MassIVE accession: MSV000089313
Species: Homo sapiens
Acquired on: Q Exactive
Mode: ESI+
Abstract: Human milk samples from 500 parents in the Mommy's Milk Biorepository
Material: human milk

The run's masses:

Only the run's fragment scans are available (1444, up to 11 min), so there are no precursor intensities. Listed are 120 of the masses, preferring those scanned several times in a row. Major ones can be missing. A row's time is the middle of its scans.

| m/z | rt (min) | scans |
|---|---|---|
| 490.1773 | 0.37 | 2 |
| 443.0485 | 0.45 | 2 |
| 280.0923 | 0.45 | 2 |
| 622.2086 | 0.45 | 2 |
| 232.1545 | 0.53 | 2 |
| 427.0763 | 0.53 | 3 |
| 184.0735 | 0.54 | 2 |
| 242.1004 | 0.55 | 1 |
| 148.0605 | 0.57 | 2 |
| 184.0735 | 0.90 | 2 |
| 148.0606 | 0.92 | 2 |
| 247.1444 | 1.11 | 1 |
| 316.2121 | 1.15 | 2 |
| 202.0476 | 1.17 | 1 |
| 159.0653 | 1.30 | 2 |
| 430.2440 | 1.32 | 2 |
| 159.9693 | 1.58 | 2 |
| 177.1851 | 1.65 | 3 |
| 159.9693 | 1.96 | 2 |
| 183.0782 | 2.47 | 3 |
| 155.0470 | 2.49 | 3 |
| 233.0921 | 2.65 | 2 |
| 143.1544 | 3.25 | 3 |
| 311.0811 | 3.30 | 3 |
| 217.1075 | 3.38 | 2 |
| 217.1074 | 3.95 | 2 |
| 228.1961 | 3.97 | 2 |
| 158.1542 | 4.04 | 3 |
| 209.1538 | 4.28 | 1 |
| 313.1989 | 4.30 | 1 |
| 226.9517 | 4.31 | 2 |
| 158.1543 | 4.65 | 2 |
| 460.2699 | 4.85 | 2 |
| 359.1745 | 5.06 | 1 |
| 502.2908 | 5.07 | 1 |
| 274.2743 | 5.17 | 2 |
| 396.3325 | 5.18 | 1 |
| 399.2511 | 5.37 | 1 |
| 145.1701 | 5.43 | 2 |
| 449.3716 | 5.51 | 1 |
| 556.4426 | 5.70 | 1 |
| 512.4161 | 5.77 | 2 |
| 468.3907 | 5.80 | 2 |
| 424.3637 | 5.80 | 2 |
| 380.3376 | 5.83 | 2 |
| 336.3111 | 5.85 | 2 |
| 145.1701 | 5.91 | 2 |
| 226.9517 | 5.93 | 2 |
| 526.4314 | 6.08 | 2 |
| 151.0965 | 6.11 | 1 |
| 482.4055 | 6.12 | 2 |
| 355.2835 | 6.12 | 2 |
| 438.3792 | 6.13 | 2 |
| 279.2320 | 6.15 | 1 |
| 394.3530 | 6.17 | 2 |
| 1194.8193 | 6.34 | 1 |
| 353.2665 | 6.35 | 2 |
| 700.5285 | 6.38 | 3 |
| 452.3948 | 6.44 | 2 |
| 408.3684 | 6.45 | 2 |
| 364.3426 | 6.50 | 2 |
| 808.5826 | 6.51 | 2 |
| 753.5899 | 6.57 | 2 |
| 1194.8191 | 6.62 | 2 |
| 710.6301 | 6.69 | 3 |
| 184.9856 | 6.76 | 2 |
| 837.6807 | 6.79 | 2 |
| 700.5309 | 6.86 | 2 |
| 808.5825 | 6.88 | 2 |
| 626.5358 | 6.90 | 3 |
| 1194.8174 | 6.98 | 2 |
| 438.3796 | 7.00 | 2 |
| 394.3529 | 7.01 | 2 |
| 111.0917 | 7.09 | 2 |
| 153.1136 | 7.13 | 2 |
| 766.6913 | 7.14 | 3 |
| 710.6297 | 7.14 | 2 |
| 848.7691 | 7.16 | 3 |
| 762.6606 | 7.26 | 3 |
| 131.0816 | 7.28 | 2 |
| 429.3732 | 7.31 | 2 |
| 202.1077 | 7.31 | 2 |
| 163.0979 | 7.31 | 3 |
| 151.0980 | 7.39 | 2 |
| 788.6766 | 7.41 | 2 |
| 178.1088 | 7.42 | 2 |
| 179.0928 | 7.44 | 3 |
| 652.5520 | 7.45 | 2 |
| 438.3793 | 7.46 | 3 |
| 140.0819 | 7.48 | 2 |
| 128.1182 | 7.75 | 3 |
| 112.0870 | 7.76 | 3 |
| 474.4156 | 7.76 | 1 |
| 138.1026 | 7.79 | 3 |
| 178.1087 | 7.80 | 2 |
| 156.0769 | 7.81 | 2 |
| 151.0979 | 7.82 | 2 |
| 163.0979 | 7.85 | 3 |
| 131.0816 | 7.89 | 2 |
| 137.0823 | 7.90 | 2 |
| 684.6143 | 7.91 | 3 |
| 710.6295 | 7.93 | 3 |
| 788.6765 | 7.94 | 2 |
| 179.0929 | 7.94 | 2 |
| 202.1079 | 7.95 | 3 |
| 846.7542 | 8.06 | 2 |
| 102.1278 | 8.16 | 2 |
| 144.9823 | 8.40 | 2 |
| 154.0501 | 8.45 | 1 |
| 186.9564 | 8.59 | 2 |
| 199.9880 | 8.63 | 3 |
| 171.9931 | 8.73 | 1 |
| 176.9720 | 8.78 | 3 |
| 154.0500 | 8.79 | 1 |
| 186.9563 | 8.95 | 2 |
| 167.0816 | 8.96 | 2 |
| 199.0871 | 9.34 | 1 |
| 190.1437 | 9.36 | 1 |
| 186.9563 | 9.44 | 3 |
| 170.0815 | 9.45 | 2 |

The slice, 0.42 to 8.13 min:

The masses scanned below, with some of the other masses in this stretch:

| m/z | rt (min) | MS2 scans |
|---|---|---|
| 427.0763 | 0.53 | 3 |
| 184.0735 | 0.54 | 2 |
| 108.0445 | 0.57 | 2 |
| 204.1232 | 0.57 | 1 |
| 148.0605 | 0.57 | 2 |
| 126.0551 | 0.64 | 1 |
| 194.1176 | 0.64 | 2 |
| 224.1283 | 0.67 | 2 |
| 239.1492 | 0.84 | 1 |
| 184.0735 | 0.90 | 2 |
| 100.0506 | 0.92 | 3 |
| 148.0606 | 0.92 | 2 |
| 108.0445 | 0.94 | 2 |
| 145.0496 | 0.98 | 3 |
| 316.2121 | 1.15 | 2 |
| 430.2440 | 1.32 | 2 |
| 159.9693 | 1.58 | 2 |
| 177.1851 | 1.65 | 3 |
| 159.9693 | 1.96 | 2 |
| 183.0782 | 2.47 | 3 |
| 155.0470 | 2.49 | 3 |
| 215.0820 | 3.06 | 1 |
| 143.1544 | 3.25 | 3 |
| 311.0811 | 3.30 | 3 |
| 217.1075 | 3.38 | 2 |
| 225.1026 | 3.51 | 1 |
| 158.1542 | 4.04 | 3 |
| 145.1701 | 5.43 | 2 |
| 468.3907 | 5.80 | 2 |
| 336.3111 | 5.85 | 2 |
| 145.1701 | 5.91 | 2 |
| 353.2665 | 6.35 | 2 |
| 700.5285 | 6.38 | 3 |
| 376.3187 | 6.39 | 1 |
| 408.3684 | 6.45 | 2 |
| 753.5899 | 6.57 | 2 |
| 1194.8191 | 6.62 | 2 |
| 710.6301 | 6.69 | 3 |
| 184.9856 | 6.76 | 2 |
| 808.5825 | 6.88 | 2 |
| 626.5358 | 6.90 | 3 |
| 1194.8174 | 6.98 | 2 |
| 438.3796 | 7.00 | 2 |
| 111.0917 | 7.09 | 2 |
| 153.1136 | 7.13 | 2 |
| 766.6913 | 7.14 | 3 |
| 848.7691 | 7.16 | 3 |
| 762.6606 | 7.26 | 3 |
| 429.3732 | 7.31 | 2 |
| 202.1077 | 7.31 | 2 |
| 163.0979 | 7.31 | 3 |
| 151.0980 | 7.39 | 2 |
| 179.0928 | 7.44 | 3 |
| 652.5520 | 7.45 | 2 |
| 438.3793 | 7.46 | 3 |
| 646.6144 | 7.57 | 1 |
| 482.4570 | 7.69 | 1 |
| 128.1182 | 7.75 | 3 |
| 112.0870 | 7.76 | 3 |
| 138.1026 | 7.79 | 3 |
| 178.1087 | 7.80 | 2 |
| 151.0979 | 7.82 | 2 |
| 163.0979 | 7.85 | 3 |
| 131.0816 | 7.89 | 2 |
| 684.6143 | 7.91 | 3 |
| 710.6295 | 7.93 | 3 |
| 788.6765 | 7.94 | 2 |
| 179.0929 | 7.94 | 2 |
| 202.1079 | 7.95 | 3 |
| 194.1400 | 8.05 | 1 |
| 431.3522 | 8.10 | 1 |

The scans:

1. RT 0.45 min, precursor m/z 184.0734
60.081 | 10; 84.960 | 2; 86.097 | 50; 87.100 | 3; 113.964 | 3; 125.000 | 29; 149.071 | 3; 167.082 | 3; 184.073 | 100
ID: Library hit: Phosphocholine; C5H15NO4P; [M]+; C[N+](C)(C)CCOP(=O)(O)O.

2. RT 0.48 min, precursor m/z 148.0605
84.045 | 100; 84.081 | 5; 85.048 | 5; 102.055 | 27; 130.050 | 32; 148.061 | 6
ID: Putatively glutamic acid (C5H9NO4, [M+H]+): NC(CCC(=O)O)C(=O)O. Class: Organic acids and derivatives / Carboxylic acids and derivatives.

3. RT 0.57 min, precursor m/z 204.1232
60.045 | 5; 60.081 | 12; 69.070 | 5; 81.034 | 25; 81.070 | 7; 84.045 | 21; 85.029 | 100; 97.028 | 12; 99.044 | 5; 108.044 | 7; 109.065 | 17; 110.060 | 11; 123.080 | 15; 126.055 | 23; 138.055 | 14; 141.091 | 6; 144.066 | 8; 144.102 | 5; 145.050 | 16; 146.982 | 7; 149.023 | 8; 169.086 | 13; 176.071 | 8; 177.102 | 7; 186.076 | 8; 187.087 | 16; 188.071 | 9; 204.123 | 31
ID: Composition C9H18NO4+; not identified further. Confidence 1.00.

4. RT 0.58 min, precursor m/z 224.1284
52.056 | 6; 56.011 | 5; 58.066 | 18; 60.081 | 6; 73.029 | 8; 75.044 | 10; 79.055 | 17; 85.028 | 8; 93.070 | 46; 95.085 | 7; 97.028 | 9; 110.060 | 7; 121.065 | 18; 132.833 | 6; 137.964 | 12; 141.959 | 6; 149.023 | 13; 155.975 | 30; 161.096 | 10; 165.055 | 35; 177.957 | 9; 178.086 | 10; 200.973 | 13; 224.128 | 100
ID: Composition C12H18NO3+; not identified further. Confidence 1.00.

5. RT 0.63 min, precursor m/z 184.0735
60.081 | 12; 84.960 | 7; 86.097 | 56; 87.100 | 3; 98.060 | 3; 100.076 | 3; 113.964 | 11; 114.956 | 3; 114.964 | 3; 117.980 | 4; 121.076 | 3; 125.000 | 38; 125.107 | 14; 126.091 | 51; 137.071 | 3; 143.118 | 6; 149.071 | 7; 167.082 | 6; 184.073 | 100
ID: Best structure, with high confidence: Phosphocholine, C[N+](C)(C)CCOP(=O)([O-])O (C5H15NO4P, [M]+). Confidence 0.91.
Chance of each structure for C5H14NO4P [M]+: Phosphocholine, C[N+](C)(C)CCOP(=O)([O-])O: 0.91; other: 0.09

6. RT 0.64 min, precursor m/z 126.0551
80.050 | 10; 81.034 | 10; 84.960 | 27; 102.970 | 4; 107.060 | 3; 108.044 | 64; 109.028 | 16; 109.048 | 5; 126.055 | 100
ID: Likely formula C6H7NO2 ([M+H]+, ion C6H8NO2+). Confidence 0.96. Likely class: Phenols.
Chance of each structure for C6H7NO2 [M+H]+: 4-aminobenzene-1,3-diol, Nc1ccc(O)cc1O: 0.11; 4-Aminocatechol, Nc1ccc(O)c(O)c1: 0.11; 3-aminobenzene-1,2-diol, Nc1cccc(O)c1O: 0.07; 2-aminobenzene-1,3-diol, Nc1c(O)cccc1O: 0.05; aminohydroquinone, Nc1cc(O)ccc1O: 0.04; other: 0.62

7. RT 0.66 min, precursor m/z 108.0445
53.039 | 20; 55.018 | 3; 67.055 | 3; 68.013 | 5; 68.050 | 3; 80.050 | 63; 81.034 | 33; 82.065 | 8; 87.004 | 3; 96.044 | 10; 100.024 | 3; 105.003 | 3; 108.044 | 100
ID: Composition C6H6NO+; not identified further. Confidence 0.99.
Chance of each structure: 3-amino-4-hydroxycyclohexa-2,5-dien-1-one, NC1=CC(=O)C=CC1O as [M+H-H2O]+: 0.18; Pyridine-3-carbaldehyde, O=Cc1cccnc1 as [M+H]+: 0.05; other: 0.77

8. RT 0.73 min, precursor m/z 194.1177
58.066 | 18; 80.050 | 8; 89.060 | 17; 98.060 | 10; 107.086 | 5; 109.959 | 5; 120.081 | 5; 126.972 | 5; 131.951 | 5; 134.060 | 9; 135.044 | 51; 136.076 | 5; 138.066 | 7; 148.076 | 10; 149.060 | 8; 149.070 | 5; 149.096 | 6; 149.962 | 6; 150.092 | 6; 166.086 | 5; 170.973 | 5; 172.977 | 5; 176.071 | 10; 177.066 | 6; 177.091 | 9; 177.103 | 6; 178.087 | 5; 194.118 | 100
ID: Composition C11H16NO2+; not identified further. Confidence 0.99.
Chance of each structure: (3-carboxyphenyl)methyl-trimethylazanium, C[N+](C)(C)Cc1cccc(C(=O)O)c1 as [M]+: 0.21; (4-carboxyphenyl)methyl-trimethylazanium, C[N+](C)(C)Cc1ccc(C(=O)O)cc1 as [M]+: 0.15; 1,3-Benzodioxolylbutanamine, CCC(N)Cc1ccc2c(c1)OCO2 as [M+H]+: 0.08; C[N+](C)(C)Cc1ccc2c(c1)OCO2 as [M]+ (in silico): 0.03; other: 0.53

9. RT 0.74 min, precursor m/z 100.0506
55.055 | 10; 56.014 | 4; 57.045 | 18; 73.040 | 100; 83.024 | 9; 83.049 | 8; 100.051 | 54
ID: Likely formula C3H5N3O ([M+H]+, ion C3H6N3O+). Confidence 0.98.
Chance of each structure for C3H5N3O [M+H]+: cyanomethylurea, N#CCNC(N)=O: 0.13; 5-amino-1H-imidazol-4-ol, Nc1[nH]cnc1O: 0.07; N=C1OC(=N)C1N (in silico): 0.06; 4-amino-1,3-dihydroimidazol-2-one, Nc1c[nH]c(=O)[nH]1: 0.05; 2,5-dihydro-1H-1,3,5-triazin-6-one, O=C1NC=NCN1: 0.05; other: 0.64

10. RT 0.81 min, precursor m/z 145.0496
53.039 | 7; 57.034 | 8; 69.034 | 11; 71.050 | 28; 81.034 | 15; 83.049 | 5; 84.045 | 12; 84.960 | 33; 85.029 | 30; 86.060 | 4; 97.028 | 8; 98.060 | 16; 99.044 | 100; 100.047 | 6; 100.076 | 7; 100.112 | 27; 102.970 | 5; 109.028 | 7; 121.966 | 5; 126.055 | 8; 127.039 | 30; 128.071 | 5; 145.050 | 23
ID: Composition C6H9O4+; not identified further. Confidence 1.00.

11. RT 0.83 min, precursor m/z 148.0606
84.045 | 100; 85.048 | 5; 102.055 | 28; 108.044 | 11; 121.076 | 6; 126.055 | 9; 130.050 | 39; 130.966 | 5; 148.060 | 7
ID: Best structure, with high confidence: glutamic acid, NC(CCC(=O)O)C(=O)O (C5H9NO4, [M+H]+). Confidence 0.91. Likely class: Carboxylic acids and derivatives.
Chance of each structure for C5H9NO4 [M+H]+: glutamic acid, NC(CCC(=O)O)C(=O)O: 0.91; other: 0.09

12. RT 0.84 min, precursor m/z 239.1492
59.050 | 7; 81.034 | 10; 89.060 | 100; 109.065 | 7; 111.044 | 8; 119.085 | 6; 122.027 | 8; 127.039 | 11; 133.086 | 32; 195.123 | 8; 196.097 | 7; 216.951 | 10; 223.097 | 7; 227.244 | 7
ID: Best structure, with high confidence: pentaethylene glycol, OCCOCCOCCOCCOCCO (C10H22O6, [M+H]+). Confidence 0.95. Likely class: Organooxygen compounds.
Chance of each structure for C10H22O6 [M+H]+: pentaethylene glycol, OCCOCCOCCOCCOCCO: 0.95; other: 0.05

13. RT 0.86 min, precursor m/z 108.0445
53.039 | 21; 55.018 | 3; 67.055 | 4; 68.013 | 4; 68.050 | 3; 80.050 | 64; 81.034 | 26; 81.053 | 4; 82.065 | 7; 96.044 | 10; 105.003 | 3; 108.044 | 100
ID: Composition C6H6NO+; not identified further. Confidence 0.99.
Chance of each structure: 3-amino-4-hydroxycyclohexa-2,5-dien-1-one, NC1=CC(=O)C=CC1O as [M+H-H2O]+: 0.18; Pyridine-3-carbaldehyde, O=Cc1cccnc1 as [M+H]+: 0.05; other: 0.77

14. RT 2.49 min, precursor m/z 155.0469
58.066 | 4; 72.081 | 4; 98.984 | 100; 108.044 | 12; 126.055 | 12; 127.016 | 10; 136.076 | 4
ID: Composition C4H12O4P+; not identified further. Possibly formed in the source. Confidence 0.96.

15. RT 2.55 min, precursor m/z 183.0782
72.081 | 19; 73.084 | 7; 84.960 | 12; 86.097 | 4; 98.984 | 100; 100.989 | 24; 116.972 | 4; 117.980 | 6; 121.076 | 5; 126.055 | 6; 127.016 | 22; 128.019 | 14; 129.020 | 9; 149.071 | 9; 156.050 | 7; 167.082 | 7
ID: Likely formula C6H15O4P ([M+H]+, ion C6H16O4P+). Confidence 1.00.
Chance of each structure for C6H15O4P [M+H]+: Triethyl phosphate, CCOP(=O)(OCC)OCC: 0.18; other: 0.82

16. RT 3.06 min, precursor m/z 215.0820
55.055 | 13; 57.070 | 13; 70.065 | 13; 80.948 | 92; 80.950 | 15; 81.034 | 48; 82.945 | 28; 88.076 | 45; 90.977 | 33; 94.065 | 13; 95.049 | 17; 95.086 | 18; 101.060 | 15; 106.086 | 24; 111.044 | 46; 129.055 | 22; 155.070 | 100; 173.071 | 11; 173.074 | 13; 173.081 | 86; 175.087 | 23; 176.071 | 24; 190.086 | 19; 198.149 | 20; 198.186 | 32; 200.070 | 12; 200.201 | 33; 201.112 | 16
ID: Losses from the precursor: C2H2O to 173.071. Composition C12H11N2O2+; not identified further. A better scan would help confirm this. Much of the strong signal is not assigned to this ion.

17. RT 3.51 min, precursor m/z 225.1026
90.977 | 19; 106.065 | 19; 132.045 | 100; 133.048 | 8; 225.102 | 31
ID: Tentative composition C14H13N2O+. Confidence 0.80.

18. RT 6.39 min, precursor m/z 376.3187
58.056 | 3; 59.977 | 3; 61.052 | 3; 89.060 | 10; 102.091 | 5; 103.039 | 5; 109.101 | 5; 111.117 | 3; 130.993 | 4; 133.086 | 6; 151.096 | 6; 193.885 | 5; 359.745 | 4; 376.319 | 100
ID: Composition C22H43NNaO2+; not identified further. This ion alone may not settle the call. Confidence 0.98.

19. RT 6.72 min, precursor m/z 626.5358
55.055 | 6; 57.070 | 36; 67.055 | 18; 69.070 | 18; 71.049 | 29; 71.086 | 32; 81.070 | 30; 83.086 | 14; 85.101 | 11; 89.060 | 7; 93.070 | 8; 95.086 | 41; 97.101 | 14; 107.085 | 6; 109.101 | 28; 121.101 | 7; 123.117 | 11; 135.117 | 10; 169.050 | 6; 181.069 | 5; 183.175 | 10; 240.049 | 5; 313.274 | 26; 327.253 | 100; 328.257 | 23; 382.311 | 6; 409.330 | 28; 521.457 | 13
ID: Likely formula C37H68O6 ([M+NH4]+, ion C37H72NO6+). Confidence 0.97.

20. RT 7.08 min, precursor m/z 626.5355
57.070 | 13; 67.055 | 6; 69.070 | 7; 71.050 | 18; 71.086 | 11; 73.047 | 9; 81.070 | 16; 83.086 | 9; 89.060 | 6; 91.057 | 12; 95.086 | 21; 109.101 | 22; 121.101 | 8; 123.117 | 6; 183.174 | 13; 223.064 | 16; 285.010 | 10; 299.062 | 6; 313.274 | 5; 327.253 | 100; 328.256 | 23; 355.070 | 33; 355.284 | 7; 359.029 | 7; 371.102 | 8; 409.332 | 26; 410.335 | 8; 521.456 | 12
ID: Likely formula C37H68O6 ([M+NH4]+, ion C37H72NO6+). Confidence 0.94. Likely class: Glycerolipids.

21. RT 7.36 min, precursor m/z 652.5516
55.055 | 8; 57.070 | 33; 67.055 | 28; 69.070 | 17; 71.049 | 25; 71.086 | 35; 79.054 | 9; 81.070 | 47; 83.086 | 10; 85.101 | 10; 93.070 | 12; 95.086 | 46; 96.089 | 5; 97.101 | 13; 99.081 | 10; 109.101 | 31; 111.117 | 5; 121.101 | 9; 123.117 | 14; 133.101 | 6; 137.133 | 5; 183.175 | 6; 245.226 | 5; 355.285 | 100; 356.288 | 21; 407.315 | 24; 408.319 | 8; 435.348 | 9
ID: Likely formula C39H70O6 ([M+NH4]+, ion C39H74NO6+). Confidence 0.93.

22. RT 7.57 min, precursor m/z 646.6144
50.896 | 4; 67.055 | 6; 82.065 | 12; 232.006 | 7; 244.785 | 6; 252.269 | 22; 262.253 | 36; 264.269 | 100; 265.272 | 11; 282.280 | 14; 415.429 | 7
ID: ceramide; Cer 42:3;O2; C42H79NO3; [M+H]+.

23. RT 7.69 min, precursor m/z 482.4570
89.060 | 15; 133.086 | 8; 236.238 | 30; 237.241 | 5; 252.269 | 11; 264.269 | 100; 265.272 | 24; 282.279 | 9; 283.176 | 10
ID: Cer 30:1;O2, C30H59NO3, [M+H]+; ceramide by its class-specific fragments.

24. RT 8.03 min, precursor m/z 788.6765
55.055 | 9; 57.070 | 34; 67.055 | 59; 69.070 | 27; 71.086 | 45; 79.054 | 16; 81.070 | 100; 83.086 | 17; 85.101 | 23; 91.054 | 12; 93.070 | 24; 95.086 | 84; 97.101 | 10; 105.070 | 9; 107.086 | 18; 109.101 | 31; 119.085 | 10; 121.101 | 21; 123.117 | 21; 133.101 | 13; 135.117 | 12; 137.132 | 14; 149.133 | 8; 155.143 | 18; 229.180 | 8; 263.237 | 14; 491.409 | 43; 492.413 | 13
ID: Composition C47H91NNaO6+; not identified further. This ion alone may not settle the call. Confidence 0.92.

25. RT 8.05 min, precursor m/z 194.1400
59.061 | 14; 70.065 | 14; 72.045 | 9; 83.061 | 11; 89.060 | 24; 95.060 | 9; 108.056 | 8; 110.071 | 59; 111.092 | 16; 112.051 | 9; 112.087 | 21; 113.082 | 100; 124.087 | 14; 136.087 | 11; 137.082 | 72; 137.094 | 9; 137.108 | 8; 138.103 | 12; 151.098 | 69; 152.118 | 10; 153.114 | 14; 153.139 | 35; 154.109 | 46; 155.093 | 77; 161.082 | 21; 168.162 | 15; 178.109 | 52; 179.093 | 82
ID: Composition C9H16N5+; not identified further. This ion alone may not settle the call. Confidence 0.94.

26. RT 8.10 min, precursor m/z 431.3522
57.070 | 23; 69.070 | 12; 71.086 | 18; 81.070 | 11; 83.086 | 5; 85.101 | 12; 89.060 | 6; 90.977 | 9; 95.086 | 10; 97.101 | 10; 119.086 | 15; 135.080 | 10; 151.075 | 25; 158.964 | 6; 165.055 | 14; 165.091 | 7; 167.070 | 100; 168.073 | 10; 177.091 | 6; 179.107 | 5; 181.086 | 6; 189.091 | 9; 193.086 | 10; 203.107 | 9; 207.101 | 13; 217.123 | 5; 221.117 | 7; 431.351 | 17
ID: Composition C28H47O3+; not identified further. Confidence 0.99.

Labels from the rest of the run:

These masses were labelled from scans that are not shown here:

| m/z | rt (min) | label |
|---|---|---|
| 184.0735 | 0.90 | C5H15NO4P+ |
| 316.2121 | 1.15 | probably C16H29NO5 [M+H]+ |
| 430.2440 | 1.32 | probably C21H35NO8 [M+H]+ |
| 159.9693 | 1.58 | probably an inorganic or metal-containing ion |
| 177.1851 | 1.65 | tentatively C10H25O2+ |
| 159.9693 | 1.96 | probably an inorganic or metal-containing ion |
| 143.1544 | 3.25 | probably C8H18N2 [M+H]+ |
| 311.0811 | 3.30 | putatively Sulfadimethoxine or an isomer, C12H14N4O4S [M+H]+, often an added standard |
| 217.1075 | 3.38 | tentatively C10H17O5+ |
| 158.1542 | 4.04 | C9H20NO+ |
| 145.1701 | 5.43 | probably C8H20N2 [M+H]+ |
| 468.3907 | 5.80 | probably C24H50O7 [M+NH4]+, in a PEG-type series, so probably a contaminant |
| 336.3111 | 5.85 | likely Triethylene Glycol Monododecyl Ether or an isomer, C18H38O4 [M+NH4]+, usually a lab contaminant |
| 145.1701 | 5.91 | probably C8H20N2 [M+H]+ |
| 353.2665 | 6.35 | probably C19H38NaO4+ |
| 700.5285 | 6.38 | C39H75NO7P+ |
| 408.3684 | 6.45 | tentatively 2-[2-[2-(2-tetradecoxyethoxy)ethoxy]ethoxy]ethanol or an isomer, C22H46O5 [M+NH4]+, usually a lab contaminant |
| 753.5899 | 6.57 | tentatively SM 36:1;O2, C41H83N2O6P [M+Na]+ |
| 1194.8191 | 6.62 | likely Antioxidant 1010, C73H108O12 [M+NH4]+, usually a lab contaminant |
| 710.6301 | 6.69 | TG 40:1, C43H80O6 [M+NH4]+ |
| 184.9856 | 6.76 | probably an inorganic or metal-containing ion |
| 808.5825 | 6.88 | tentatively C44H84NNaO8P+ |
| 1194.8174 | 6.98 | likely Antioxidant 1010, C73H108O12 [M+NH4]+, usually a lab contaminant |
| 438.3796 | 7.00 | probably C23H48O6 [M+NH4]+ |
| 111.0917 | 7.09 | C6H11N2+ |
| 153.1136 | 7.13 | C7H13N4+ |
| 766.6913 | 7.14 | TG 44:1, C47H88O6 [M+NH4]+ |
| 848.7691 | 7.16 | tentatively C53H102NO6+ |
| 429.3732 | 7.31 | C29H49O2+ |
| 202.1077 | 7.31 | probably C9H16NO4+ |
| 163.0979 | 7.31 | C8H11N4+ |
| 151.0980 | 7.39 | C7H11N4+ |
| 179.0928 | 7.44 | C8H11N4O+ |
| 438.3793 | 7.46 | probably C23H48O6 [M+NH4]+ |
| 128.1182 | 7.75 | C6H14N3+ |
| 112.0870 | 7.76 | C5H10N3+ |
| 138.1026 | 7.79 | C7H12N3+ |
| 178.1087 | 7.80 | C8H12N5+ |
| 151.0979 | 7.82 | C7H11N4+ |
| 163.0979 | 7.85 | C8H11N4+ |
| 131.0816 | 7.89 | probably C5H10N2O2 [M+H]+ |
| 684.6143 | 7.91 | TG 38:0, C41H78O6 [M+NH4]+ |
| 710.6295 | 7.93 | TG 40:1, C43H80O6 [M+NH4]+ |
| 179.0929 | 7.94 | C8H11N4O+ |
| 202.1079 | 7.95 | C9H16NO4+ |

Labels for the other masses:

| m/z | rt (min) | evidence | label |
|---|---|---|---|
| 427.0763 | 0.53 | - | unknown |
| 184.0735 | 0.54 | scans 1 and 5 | putatively Phosphocholine, C5H15NO4P [M]+ |
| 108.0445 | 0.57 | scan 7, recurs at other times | C6H6NO+ (perhaps background, or a peak's tail) |
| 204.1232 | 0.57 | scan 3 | C9H18NO4+ |
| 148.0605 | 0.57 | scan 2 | putatively glutamic acid, C5H9NO4 [M+H]+ |
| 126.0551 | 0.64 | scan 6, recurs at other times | probably C6H7NO2 [M+H]+ (perhaps background, or a peak's tail) |
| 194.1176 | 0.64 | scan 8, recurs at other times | C11H16NO2+ (perhaps background, or a peak's tail) |
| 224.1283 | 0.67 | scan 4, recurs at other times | C12H18NO3+ (perhaps background, or a peak's tail) |
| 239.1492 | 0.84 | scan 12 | pentaethylene glycol, C10H22O6 [M+H]+, usually a lab contaminant |
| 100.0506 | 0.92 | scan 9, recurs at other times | probably C3H5N3O [M+H]+ (perhaps background, or a peak's tail) |
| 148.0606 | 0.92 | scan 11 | glutamic acid, C5H9NO4 [M+H]+ |
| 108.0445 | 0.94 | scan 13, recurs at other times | C6H6NO+ (perhaps background, or a peak's tail) |
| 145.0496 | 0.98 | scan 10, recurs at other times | C6H9O4+ (perhaps background, or a peak's tail) |
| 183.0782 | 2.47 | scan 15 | probably C6H15O4P [M+H]+ |
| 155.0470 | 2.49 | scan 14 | probably C4H12O4P+ |
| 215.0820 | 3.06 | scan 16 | probably C12H11N2O2+ (the spectrum may be mixed) |
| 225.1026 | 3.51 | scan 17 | tentatively C14H13N2O+ |
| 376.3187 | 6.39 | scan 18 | probably C22H43NNaO2+ |
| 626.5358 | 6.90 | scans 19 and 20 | probably C37H68O6 [M+NH4]+ |
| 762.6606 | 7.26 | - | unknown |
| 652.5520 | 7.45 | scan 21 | probably C39H70O6 [M+NH4]+ |
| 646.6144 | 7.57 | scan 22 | Cer 42:3;O2, C42H79NO3 [M+H]+ |
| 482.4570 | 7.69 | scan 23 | Cer 30:1;O2, C30H59NO3 [M+H]+ |
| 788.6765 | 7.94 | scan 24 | probably C47H91NNaO6+ |
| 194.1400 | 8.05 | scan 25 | probably C9H16N5+ |
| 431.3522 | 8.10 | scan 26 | C28H47O3+ |